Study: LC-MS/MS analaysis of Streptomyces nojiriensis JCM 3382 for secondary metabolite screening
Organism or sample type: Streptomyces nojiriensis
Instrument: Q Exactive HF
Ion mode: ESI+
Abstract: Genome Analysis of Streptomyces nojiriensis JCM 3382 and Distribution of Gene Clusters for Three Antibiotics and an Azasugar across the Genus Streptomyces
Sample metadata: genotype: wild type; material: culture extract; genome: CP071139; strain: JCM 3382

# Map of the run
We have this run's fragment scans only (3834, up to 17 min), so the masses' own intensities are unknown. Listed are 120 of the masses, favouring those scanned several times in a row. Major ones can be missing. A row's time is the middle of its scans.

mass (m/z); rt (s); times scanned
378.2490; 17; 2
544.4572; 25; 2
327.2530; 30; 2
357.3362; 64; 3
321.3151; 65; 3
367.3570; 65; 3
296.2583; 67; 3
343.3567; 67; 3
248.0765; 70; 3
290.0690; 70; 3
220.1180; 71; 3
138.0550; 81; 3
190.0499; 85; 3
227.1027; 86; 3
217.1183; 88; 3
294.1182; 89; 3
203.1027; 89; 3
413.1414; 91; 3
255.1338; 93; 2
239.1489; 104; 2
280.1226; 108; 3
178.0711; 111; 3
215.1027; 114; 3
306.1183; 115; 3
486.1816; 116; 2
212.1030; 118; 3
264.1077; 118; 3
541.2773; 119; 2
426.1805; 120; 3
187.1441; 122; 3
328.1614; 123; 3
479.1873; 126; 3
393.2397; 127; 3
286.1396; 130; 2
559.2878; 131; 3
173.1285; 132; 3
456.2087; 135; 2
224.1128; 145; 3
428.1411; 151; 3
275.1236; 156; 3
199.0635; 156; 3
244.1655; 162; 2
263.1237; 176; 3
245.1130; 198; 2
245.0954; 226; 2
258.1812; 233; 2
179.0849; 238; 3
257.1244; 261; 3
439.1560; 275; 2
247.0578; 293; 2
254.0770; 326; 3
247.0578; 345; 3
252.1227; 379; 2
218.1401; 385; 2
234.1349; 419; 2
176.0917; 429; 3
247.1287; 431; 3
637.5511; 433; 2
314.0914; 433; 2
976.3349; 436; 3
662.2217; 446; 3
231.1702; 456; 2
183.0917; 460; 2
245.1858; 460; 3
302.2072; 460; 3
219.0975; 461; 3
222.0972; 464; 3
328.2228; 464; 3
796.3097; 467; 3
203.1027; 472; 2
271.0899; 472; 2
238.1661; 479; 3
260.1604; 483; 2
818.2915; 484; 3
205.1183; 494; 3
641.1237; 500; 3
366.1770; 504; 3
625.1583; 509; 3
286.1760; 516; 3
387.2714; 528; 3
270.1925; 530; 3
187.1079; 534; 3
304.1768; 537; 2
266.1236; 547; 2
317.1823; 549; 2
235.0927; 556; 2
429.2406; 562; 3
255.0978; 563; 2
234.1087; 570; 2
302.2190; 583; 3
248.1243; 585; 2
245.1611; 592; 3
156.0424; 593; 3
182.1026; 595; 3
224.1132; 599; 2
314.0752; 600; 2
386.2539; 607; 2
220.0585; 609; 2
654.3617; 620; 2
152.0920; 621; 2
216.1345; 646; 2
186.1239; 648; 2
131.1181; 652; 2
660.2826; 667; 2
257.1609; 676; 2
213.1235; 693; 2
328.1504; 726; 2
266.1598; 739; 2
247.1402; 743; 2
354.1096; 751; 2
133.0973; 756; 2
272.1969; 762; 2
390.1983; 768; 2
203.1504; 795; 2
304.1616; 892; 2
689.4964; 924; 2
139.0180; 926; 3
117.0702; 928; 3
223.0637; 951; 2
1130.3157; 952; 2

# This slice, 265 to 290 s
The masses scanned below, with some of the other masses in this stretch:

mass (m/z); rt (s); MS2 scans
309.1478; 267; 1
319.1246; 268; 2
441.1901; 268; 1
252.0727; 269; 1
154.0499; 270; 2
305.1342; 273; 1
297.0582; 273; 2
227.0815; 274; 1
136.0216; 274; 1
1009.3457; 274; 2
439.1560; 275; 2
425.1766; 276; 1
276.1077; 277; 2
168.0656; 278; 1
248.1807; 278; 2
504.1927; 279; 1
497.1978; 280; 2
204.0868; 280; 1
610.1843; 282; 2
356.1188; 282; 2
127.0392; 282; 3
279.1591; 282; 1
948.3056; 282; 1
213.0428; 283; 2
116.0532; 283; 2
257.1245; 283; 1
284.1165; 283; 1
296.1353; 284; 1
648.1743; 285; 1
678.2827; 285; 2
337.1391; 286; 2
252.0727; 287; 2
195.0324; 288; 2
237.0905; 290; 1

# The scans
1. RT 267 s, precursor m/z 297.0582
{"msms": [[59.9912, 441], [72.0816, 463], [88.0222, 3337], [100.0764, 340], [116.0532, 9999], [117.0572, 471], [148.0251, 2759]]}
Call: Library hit: Disulfiram; C10H20N2S4; [M+H]+; CCN(CC)C(=S)SSC(=S)N(CC)CC.

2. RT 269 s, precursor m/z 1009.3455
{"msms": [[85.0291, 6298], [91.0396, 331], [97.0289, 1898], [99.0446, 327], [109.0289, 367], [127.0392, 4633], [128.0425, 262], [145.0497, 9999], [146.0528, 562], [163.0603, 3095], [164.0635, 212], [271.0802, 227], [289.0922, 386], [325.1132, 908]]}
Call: Low-mass fragments fit 163.0603 C6H11O5+, 145.0497 C6H9O4+, 127.0392 C6H7O3+, 97.0289 C5H5O2+, 85.0291 C4H5O2+. Possible markers: 163.0603 (hexose oxonium). No confident formula. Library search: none.

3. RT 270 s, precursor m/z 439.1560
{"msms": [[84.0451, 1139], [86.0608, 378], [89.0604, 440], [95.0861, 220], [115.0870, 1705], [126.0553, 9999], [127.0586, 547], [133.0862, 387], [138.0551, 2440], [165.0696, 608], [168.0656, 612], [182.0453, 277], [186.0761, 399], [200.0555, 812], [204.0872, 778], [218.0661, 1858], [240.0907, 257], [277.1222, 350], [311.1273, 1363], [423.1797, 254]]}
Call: Likely formula C16H26N2O12 ([M+H]+, ion C16H27N2O12+).
Annotated peaks:
  m/z 218.0661 C8H12NO6+
  m/z 204.0872 C8H14NO5+
  m/z 200.0555 C8H10NO5+
  m/z 168.0656 C8H10NO3+
  m/z 165.0696 C13H9+
  m/z 138.0551 C7H8NO2+
  m/z 126.0553 C6H8NO2+
  m/z 115.0870 C5H11N2O+
  m/z 89.0604 C4H9O2+
  m/z 84.0451 C4H6NO+

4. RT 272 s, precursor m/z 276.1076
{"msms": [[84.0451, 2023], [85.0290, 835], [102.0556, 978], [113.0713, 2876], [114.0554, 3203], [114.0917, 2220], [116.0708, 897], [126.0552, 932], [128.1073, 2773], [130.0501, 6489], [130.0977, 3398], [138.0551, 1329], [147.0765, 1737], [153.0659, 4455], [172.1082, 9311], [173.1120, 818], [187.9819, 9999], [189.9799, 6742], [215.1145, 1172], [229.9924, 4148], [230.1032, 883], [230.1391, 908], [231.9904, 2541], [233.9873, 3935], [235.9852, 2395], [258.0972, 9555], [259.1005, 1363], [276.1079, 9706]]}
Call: Ion formula probably C11H18NO7+. This spectrum alone may not be enough to confirm it.

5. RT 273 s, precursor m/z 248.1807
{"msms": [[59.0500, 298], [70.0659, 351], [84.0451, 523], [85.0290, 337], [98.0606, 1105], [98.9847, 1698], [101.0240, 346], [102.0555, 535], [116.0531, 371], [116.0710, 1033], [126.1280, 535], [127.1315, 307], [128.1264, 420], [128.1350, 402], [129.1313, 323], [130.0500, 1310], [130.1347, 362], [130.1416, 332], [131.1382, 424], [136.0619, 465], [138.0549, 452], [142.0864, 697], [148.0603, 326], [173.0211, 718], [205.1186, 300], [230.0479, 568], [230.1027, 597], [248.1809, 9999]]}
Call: Low-mass fragments fit 130.1347 C6H16N3+, 126.1280 C8H16N+. No confident formula. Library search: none.

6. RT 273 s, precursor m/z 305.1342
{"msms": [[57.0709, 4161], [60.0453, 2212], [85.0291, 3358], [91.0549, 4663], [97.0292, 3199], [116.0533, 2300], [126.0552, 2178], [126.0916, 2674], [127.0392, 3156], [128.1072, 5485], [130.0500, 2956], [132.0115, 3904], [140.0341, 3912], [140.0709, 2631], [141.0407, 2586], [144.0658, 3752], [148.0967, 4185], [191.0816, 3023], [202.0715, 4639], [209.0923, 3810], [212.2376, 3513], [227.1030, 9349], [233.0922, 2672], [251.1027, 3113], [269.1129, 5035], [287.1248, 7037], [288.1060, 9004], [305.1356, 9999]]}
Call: Likely formula C12H20N2O7 ([M+H]+, ion C12H21N2O7+).
Ranked candidates for C12H20N2O7 [M+H]+:
  dysiherbaine, CNC1C(O)COC2CC(CC(N)C(=O)O)(C(=O)O)OC21 (0.07)
  OCC(O)C(O)Cc1cncc(C(O)C(O)C(O)CO)n1 (0.05)
  Deoxyfructosazine, OCC(O)C(O)Cc1cnc(C(O)C(O)C(O)CO)cn1 (0.04)
  something else (0.84)
Annotated peaks:
  m/z 305.1356 precursor
  m/z 287.1248 C12H19N2O6+ loss of H2O
  m/z 269.1129 C12H17N2O5+ loss of 2 H2O
  m/z 251.1027 C12H15N2O4+ loss of 3 H2O
  m/z 233.0922 C12H13N2O3+
  m/z 227.1030 C10H15N2O4+ loss of C2H6O3
  m/z 209.0923 C10H13N2O3+
  m/z 202.0715 C8H12NO5+
  m/z 191.0816 C10H11N2O2+
  m/z 148.0967 C6H14NO3+
  m/z 144.0658 C6H10NO3+
  m/z 141.0407 C3H9O6+
  m/z 140.0709 C7H10NO2+
  m/z 140.0341 C6H6NO3+
  m/z 130.0500 C5H8NO3+
  m/z 128.1072 C7H14NO+
  m/z 127.0392 C6H7O3+
  m/z 126.0916 C7H12NO+
  m/z 126.0552 C6H8NO2+
  m/z 97.0292 C5H5O2+
  m/z 91.0549 C7H7+
  m/z 85.0291 C4H5O2+
  m/z 60.0453 C2H6NO+
  m/z 57.0709 C4H9+

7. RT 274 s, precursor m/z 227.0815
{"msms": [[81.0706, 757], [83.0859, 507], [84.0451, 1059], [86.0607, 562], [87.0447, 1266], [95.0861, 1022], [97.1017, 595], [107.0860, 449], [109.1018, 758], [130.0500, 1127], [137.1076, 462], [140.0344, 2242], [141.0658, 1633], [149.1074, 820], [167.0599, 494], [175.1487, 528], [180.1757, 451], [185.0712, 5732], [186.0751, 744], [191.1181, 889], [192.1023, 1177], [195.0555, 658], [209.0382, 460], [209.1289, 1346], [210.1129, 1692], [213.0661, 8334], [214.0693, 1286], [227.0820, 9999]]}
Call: Likely formula C13H10N2O2 ([M+H]+, ion C13H11N2O2+).
Ranked candidates for C13H10N2O2 [M+H]+:
  COC(=O)c1nccc2c1[nH]c1ccccc12 (0.16)
  COC(=O)c1cc2c3ccccc3nc-2c[nH]1 (in silico) (0.09)
  something else (0.75)
Annotated peaks:
  m/z 227.0820 precursor
  m/z 213.0661 C12H9N2O2+ loss of CH2
  m/z 195.0555 C12H7N2O+ loss of CH4O
  m/z 185.0712 C11H9N2O+ loss of C2H2O
  m/z 167.0599 C11H7N2+ loss of C2H4O2
  m/z 84.0451 C4H6NO+

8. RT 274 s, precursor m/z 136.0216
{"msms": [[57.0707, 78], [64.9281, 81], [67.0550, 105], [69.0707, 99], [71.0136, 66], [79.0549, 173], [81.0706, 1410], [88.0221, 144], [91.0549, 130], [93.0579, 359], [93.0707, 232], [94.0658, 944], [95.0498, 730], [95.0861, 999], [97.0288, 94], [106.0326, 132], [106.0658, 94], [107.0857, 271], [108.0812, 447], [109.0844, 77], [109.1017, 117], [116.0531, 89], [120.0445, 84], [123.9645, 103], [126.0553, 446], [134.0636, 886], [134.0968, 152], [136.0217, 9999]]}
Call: Ion formula probably C7H6NS+. This spectrum alone may not be enough to confirm it.

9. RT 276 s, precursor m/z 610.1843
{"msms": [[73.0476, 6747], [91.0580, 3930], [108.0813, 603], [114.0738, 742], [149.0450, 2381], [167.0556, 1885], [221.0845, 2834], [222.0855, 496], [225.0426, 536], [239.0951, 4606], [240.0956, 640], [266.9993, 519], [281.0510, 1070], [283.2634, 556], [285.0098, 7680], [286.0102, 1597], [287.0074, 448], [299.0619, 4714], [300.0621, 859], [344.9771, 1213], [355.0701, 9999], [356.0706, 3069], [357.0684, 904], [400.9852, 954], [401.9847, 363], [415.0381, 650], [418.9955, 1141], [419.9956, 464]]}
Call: Low-mass fragments fit 149.0450 C5H9O5+, 108.0813 C7H10N+. No confident formula. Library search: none.

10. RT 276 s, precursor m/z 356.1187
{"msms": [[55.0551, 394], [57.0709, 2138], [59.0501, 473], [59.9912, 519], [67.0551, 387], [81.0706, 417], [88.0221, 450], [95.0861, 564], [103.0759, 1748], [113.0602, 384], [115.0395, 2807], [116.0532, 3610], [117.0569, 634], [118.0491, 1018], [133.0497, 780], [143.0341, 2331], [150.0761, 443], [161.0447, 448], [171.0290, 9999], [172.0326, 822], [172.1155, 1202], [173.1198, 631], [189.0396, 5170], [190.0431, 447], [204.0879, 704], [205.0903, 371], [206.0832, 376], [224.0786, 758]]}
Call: Likely formula C12H18O11 ([M+NH4]+, ion C12H22NO11+).
Annotated peaks:
  m/z 204.0879 C8H14NO5+
  m/z 189.0396 C7H9O6+
  m/z 171.0290 C7H7O5+
  m/z 161.0447 C6H9O5+
  m/z 150.0761 C5H12NO4+
  m/z 143.0341 C6H7O4+
  m/z 133.0497 C5H9O4+
  m/z 115.0395 C5H7O3+
  m/z 103.0759 C5H11O2+
  m/z 95.0861 C7H11+
  m/z 81.0706 C6H9+
  m/z 59.0501 C3H7O+
  m/z 57.0709 C4H9+

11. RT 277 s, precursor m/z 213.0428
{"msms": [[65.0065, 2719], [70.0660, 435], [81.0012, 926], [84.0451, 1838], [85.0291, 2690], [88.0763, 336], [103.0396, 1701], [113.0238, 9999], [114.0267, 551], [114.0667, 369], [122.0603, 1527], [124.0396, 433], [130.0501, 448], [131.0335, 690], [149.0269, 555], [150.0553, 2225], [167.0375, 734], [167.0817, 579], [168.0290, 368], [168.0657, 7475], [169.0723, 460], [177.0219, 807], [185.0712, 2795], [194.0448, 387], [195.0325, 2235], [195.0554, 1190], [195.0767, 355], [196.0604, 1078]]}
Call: Losses from the precursor: H2O to 195.0325. Low-mass fragments fit 122.0603 C7H8NO+, 103.0396 C4H7O3+, 85.0291 C4H5O2+, 84.0451 C4H6NO+. Possible markers: 84.0451 (glutamate or glutamine fragment). Candidate ion formulas, none certain: C8H10N2O3P+, score 0.64. The first would be C8H9N2O3P as [M+H]+. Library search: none.

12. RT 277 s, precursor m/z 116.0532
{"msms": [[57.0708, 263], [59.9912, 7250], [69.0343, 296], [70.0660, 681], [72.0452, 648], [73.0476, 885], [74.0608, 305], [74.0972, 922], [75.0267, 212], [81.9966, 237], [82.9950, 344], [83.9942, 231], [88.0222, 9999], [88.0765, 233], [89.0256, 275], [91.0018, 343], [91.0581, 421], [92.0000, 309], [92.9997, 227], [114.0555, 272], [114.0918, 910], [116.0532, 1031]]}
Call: Likely formula C5H9NS ([M+H]+, ion C5H10NS+).
Ranked candidates for C5H9NS [M+H]+:
  Butyl isothiocyanate, CCCCN=C=S (0.29)
  butyl thiocyanate, CCCCSC#N (0.07)
  2-isothiocyanatobutane, CCC(C)N=C=S (0.05)
  something else (0.59)
Annotated peaks:
  m/z 116.0532 precursor
  m/z 88.0222 C3H6NS+ loss of C2H4
  m/z 70.0660 C4H8N+ loss of CH2S
  m/z 59.9912 CH2NS+ loss of C4H8

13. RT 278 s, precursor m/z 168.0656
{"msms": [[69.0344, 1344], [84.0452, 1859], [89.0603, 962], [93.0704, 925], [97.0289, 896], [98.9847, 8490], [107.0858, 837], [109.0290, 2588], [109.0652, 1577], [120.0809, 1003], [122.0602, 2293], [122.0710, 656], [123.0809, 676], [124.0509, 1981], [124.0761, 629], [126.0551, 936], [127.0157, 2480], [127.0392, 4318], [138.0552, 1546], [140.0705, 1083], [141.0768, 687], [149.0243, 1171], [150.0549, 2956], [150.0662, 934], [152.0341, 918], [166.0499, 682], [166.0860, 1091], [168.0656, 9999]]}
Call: The ion is C8H10NO3+.
Annotated peaks:
  m/z 168.0656 precursor
  m/z 152.0341 C7H6NO3+ loss of CH4
  m/z 150.0549 C8H8NO2+ loss of H2O
  m/z 140.0705 C7H10NO2+ loss of CO
  m/z 138.0552 C7H8NO2+ loss of CH2O
  m/z 127.0392 C6H7O3+ loss of C2H3N
  m/z 126.0551 C6H8NO2+ loss of C2H2O
  m/z 124.0761 C7H10NO+ loss of CO2
  m/z 122.0602 C7H8NO+ loss of CH2O2
  m/z 109.0652 C7H9O+ loss of CHNO2
  m/z 109.0290 C6H5O2+ loss of C2H5NO
  m/z 97.0289 C5H5O2+ loss of C3H5NO
  m/z 93.0704 C7H9+ loss of CHNO3
  m/z 84.0452 C4H6NO+ loss of C4H4O2
  m/z 69.0344 C4H5O+ loss of C4H5NO2

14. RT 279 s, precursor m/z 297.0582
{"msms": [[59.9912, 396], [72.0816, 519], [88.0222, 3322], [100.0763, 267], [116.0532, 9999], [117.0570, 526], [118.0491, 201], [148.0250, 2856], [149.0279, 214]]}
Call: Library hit: Disulfiram; C10H20N2S4; [M+H]+; C(=S)(SSC(=S)N(CC)CC)N(CC)CC.

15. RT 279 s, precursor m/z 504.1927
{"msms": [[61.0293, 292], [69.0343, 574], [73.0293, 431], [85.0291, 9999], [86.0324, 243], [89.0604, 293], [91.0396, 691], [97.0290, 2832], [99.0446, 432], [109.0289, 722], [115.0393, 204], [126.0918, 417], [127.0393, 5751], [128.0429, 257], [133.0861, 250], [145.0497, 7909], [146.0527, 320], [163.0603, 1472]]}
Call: Likely formula C18H30O15 ([M+NH4]+, ion C18H34NO15+).
Annotated peaks:
  m/z 163.0603 C6H11O5+
  m/z 145.0497 C6H9O4+
  m/z 127.0393 C6H7O3+
  m/z 109.0289 C6H5O2+
  m/z 99.0446 C5H7O2+
  m/z 97.0290 C5H5O2+
  m/z 91.0396 C3H7O3+
  m/z 85.0291 C4H5O2+
  m/z 73.0293 C3H5O2+
  m/z 69.0343 C4H5O+

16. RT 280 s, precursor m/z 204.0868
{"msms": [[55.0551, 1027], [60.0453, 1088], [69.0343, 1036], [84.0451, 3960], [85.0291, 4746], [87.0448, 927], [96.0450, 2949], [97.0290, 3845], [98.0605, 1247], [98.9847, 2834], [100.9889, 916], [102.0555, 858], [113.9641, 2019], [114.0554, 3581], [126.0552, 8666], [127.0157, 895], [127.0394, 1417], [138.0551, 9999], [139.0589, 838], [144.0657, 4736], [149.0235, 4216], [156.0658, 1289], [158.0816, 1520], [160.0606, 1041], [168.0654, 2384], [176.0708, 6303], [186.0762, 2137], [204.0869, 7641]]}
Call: The ion is C8H14NO5+.
Annotated peaks:
  m/z 204.0869 precursor
  m/z 186.0762 C8H12NO4+ loss of H2O
  m/z 168.0654 C8H10NO3+ loss of 2 H2O
  m/z 160.0606 C6H10NO4+ loss of C2H4O
  m/z 158.0816 C7H12NO3+ loss of CH2O2
  m/z 156.0658 C7H10NO3+ loss of CH4O2
  m/z 144.0657 C6H10NO3+ loss of C2H4O2
  m/z 138.0551 C7H8NO2+
  m/z 127.0394 C6H7O3+ loss of C2H7NO2
  m/z 126.0552 C6H8NO2+ loss of C2H6O3
  m/z 114.0554 C5H8NO2+ loss of C3H6O3
  m/z 102.0555 C4H8NO2+
  m/z 98.0605 C5H8NO+
  m/z 97.0290 C5H5O2+
  m/z 96.0450 C5H6NO+
  m/z 87.0448 C4H7O2+
  m/z 85.0291 C4H5O2+
  m/z 84.0451 C4H6NO+
  m/z 69.0343 C4H5O+
  m/z 60.0453 C2H6NO+
  m/z 55.0551 C4H7+

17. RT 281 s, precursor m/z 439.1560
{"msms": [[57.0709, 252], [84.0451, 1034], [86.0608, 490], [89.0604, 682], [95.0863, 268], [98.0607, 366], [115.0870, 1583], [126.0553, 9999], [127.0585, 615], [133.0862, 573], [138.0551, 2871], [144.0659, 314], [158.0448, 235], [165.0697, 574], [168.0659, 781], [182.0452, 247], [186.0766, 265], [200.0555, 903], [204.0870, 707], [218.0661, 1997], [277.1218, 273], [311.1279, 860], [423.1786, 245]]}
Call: Likely formula C16H26N2O12 ([M+H]+, ion C16H27N2O12+). Class: Organooxygen compounds.
Annotated peaks:
  m/z 218.0661 C8H12NO6+
  m/z 204.0870 C8H14NO5+
  m/z 200.0555 C8H10NO5+
  m/z 168.0659 C8H10NO3+
  m/z 165.0697 C13H9+
  m/z 138.0551 C7H8NO2+
  m/z 133.0862 C6H13O3+
  m/z 126.0553 C6H8NO2+
  m/z 115.0870 C5H11N2O+
  m/z 89.0604 C4H9O2+
  m/z 86.0608 C4H8NO+
  m/z 84.0451 C4H6NO+

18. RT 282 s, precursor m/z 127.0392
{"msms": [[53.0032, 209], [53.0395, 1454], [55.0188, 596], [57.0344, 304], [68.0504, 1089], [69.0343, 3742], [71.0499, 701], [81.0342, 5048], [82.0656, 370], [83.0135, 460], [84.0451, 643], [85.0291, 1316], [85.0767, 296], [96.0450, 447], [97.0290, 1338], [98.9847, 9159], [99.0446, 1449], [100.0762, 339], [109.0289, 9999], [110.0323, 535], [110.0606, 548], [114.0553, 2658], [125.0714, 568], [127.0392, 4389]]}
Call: The ion is C6H7O3+.
Annotated peaks:
  m/z 127.0392 precursor
  m/z 109.0289 C6H5O2+ loss of H2O
  m/z 99.0446 C5H7O2+ loss of CO
  m/z 97.0290 C5H5O2+ loss of CH2O
  m/z 85.0291 C4H5O2+ loss of C2H2O
  m/z 83.0135 C4H3O2+ loss of C2H4O
  m/z 81.0342 C5H5O+ loss of CH2O2
  m/z 71.0499 C4H7O+ loss of C2O2
  m/z 69.0343 C4H5O+ loss of C2H2O2
  m/z 55.0188 C3H3O+ loss of C3H4O2
  m/z 53.0395 C4H5+ loss of C2H2O3

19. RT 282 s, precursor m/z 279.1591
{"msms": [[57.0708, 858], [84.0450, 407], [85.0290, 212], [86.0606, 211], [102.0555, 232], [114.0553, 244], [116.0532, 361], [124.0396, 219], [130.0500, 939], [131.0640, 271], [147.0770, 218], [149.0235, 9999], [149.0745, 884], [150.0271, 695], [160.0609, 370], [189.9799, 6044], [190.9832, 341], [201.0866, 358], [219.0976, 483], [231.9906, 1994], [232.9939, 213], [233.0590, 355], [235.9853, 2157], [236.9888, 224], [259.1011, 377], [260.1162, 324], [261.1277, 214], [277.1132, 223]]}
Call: Likely formula C16H22O4 ([M+H]+, ion C16H23O4+). Some main peaks are unassigned, so the spectrum may be mixed.

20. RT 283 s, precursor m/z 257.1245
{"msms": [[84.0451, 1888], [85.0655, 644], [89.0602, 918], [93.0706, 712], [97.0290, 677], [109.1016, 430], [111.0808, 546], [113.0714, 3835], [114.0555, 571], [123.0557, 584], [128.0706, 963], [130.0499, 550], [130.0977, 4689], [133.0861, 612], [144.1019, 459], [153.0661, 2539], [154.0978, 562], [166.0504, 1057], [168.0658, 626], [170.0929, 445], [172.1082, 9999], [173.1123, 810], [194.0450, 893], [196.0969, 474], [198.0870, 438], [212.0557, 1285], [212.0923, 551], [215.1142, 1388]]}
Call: Likely formula C10H16N4O4 ([M+H]+, ion C10H17N4O4+).
Annotated peaks:
  m/z 215.1142 C8H15N4O3+ loss of C2H2O
  m/z 198.0870 C8H12N3O3+ loss of C2H5NO
  m/z 172.1082 C7H14N3O2+ loss of C3H3NO2
  m/z 170.0929 C7H12N3O2+ loss of C3H5NO2
  m/z 168.0658 C8H10NO3+ loss of C2H7N3O
  m/z 166.0504 C8H8NO3+ loss of C2H9N3O
  m/z 154.0978 C7H12N3O+
  m/z 153.0661 C7H9N2O2+
  m/z 144.1019 C7H14NO2+
  m/z 133.0861 C6H13O3+
  m/z 130.0977 C5H12N3O+
  m/z 130.0499 C5H8NO3+
  m/z 128.0706 C6H10NO2+
  m/z 123.0557 C6H7N2O+
  m/z 114.0555 C5H8NO2+
  m/z 113.0714 C5H9N2O+
  m/z 111.0808 C7H11O+
  m/z 109.1016 C8H13+
  m/z 97.0290 C5H5O2+
  m/z 93.0706 C7H9+
  m/z 89.0602 C4H9O2+
  m/z 85.0655 C5H9O+
  m/z 84.0451 C4H6NO+

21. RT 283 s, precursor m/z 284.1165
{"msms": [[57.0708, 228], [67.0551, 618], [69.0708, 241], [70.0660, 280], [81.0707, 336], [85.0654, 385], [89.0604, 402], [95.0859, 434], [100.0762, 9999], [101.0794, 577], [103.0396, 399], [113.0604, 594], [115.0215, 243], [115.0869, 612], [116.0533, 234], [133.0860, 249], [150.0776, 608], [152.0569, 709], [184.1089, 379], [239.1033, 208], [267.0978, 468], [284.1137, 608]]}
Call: Low-mass fragments fit 150.0776 C6H8N5+, 115.0869 C5H11N2O+, 113.0604 C6H9O2+, 100.0762 C5H10NO+. No confident formula. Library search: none.

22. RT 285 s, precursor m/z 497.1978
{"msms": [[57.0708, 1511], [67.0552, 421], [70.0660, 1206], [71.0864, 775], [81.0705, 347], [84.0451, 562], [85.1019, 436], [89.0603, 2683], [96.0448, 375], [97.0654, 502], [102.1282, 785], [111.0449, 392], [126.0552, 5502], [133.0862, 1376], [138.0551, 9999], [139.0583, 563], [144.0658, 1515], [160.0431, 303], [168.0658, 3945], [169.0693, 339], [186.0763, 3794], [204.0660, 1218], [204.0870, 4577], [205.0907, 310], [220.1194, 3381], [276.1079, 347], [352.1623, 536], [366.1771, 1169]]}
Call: Likely formula C19H32N2O13 ([M+H]+, ion C19H33N2O13+).
Annotated peaks:
  m/z 366.1771 C15H28NO9+
  m/z 220.1194 C9H18NO5+
  m/z 204.0870 C8H14NO5+
  m/z 204.0660 C11H10NO3+
  m/z 186.0763 C8H12NO4+
  m/z 168.0658 C8H10NO3+
  m/z 144.0658 C6H10NO3+
  m/z 138.0551 C7H8NO2+
  m/z 133.0862 C6H13O3+
  m/z 126.0552 C6H8NO2+
  m/z 102.1282 C6H16N+
  m/z 97.0654 C6H9O+
  m/z 89.0603 C4H9O2+
  m/z 85.1019 C6H13+
  m/z 84.0451 C4H6NO+
  m/z 71.0864 C5H11+
  m/z 70.0660 C4H8N+
  m/z 67.0552 C5H7+
  m/z 57.0708 C4H9+

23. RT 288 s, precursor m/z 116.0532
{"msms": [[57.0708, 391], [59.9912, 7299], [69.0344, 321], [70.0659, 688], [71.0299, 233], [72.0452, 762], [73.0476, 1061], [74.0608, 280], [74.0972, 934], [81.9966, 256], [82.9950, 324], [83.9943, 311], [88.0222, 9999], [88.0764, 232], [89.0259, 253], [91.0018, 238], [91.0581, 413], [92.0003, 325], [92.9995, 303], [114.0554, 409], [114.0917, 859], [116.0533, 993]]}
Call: Likely formula C5H9NS ([M+H]+, ion C5H10NS+).
Ranked candidates for C5H9NS [M+H]+:
  Butyl isothiocyanate, CCCCN=C=S (0.30)
  butyl thiocyanate, CCCCSC#N (0.07)
  2-isothiocyanatobutane, CCC(C)N=C=S (0.05)
  something else (0.58)
Annotated peaks:
  m/z 116.0533 precursor
  m/z 88.0222 C3H6NS+ loss of C2H4
  m/z 70.0659 C4H8N+ loss of CH2S
  m/z 59.9912 CH2NS+ loss of C4H8

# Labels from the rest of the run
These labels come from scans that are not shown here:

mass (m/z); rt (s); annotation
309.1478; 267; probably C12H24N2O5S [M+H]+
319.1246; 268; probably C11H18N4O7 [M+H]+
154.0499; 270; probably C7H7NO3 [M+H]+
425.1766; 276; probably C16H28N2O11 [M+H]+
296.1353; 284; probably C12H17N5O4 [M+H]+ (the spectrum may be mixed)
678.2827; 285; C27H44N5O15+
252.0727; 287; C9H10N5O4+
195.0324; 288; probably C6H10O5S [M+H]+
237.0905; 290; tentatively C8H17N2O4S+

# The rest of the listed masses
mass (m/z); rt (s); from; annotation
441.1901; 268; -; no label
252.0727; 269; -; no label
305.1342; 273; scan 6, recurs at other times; probably C12H20N2O7 [M+H]+ (perhaps background, or a peak's tail)
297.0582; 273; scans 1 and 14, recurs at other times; putatively Disulfiram, C10H20N2S4 [M+H]+ (perhaps background, or a peak's tail)
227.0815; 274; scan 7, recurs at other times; probably C13H10N2O2 [M+H]+ (perhaps background, or a peak's tail)
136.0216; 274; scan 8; tentatively C7H6NS+
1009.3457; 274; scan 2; no label
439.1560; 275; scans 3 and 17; probably C16H26N2O12 [M+H]+
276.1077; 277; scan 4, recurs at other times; tentatively C11H18NO7+ (perhaps background, or a peak's tail)
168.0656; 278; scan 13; C8H10NO3+
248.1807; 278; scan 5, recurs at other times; no label (perhaps background, or a peak's tail)
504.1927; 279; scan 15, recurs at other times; probably C18H30O15 [M+NH4]+ (perhaps background, or a peak's tail)
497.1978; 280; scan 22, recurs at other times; probably C19H32N2O13 [M+H]+ (perhaps background, or a peak's tail)
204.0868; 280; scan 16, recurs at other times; C8H14NO5+ (perhaps background, or a peak's tail)
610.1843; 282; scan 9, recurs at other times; no label (perhaps background, or a peak's tail)
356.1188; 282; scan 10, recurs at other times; probably C12H18O11 [M+NH4]+ (perhaps background, or a peak's tail)
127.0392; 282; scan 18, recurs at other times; C6H7O3+ (perhaps background, or a peak's tail)
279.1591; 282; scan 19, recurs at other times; probably C16H22O4 [M+H]+ (the spectrum may be mixed) (perhaps background, or a peak's tail)
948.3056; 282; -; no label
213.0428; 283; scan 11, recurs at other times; no label (perhaps background, or a peak's tail)
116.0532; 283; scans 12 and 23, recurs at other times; probably C5H9NS [M+H]+ (perhaps background, or a peak's tail)
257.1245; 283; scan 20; probably C10H16N4O4 [M+H]+
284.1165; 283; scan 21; no label
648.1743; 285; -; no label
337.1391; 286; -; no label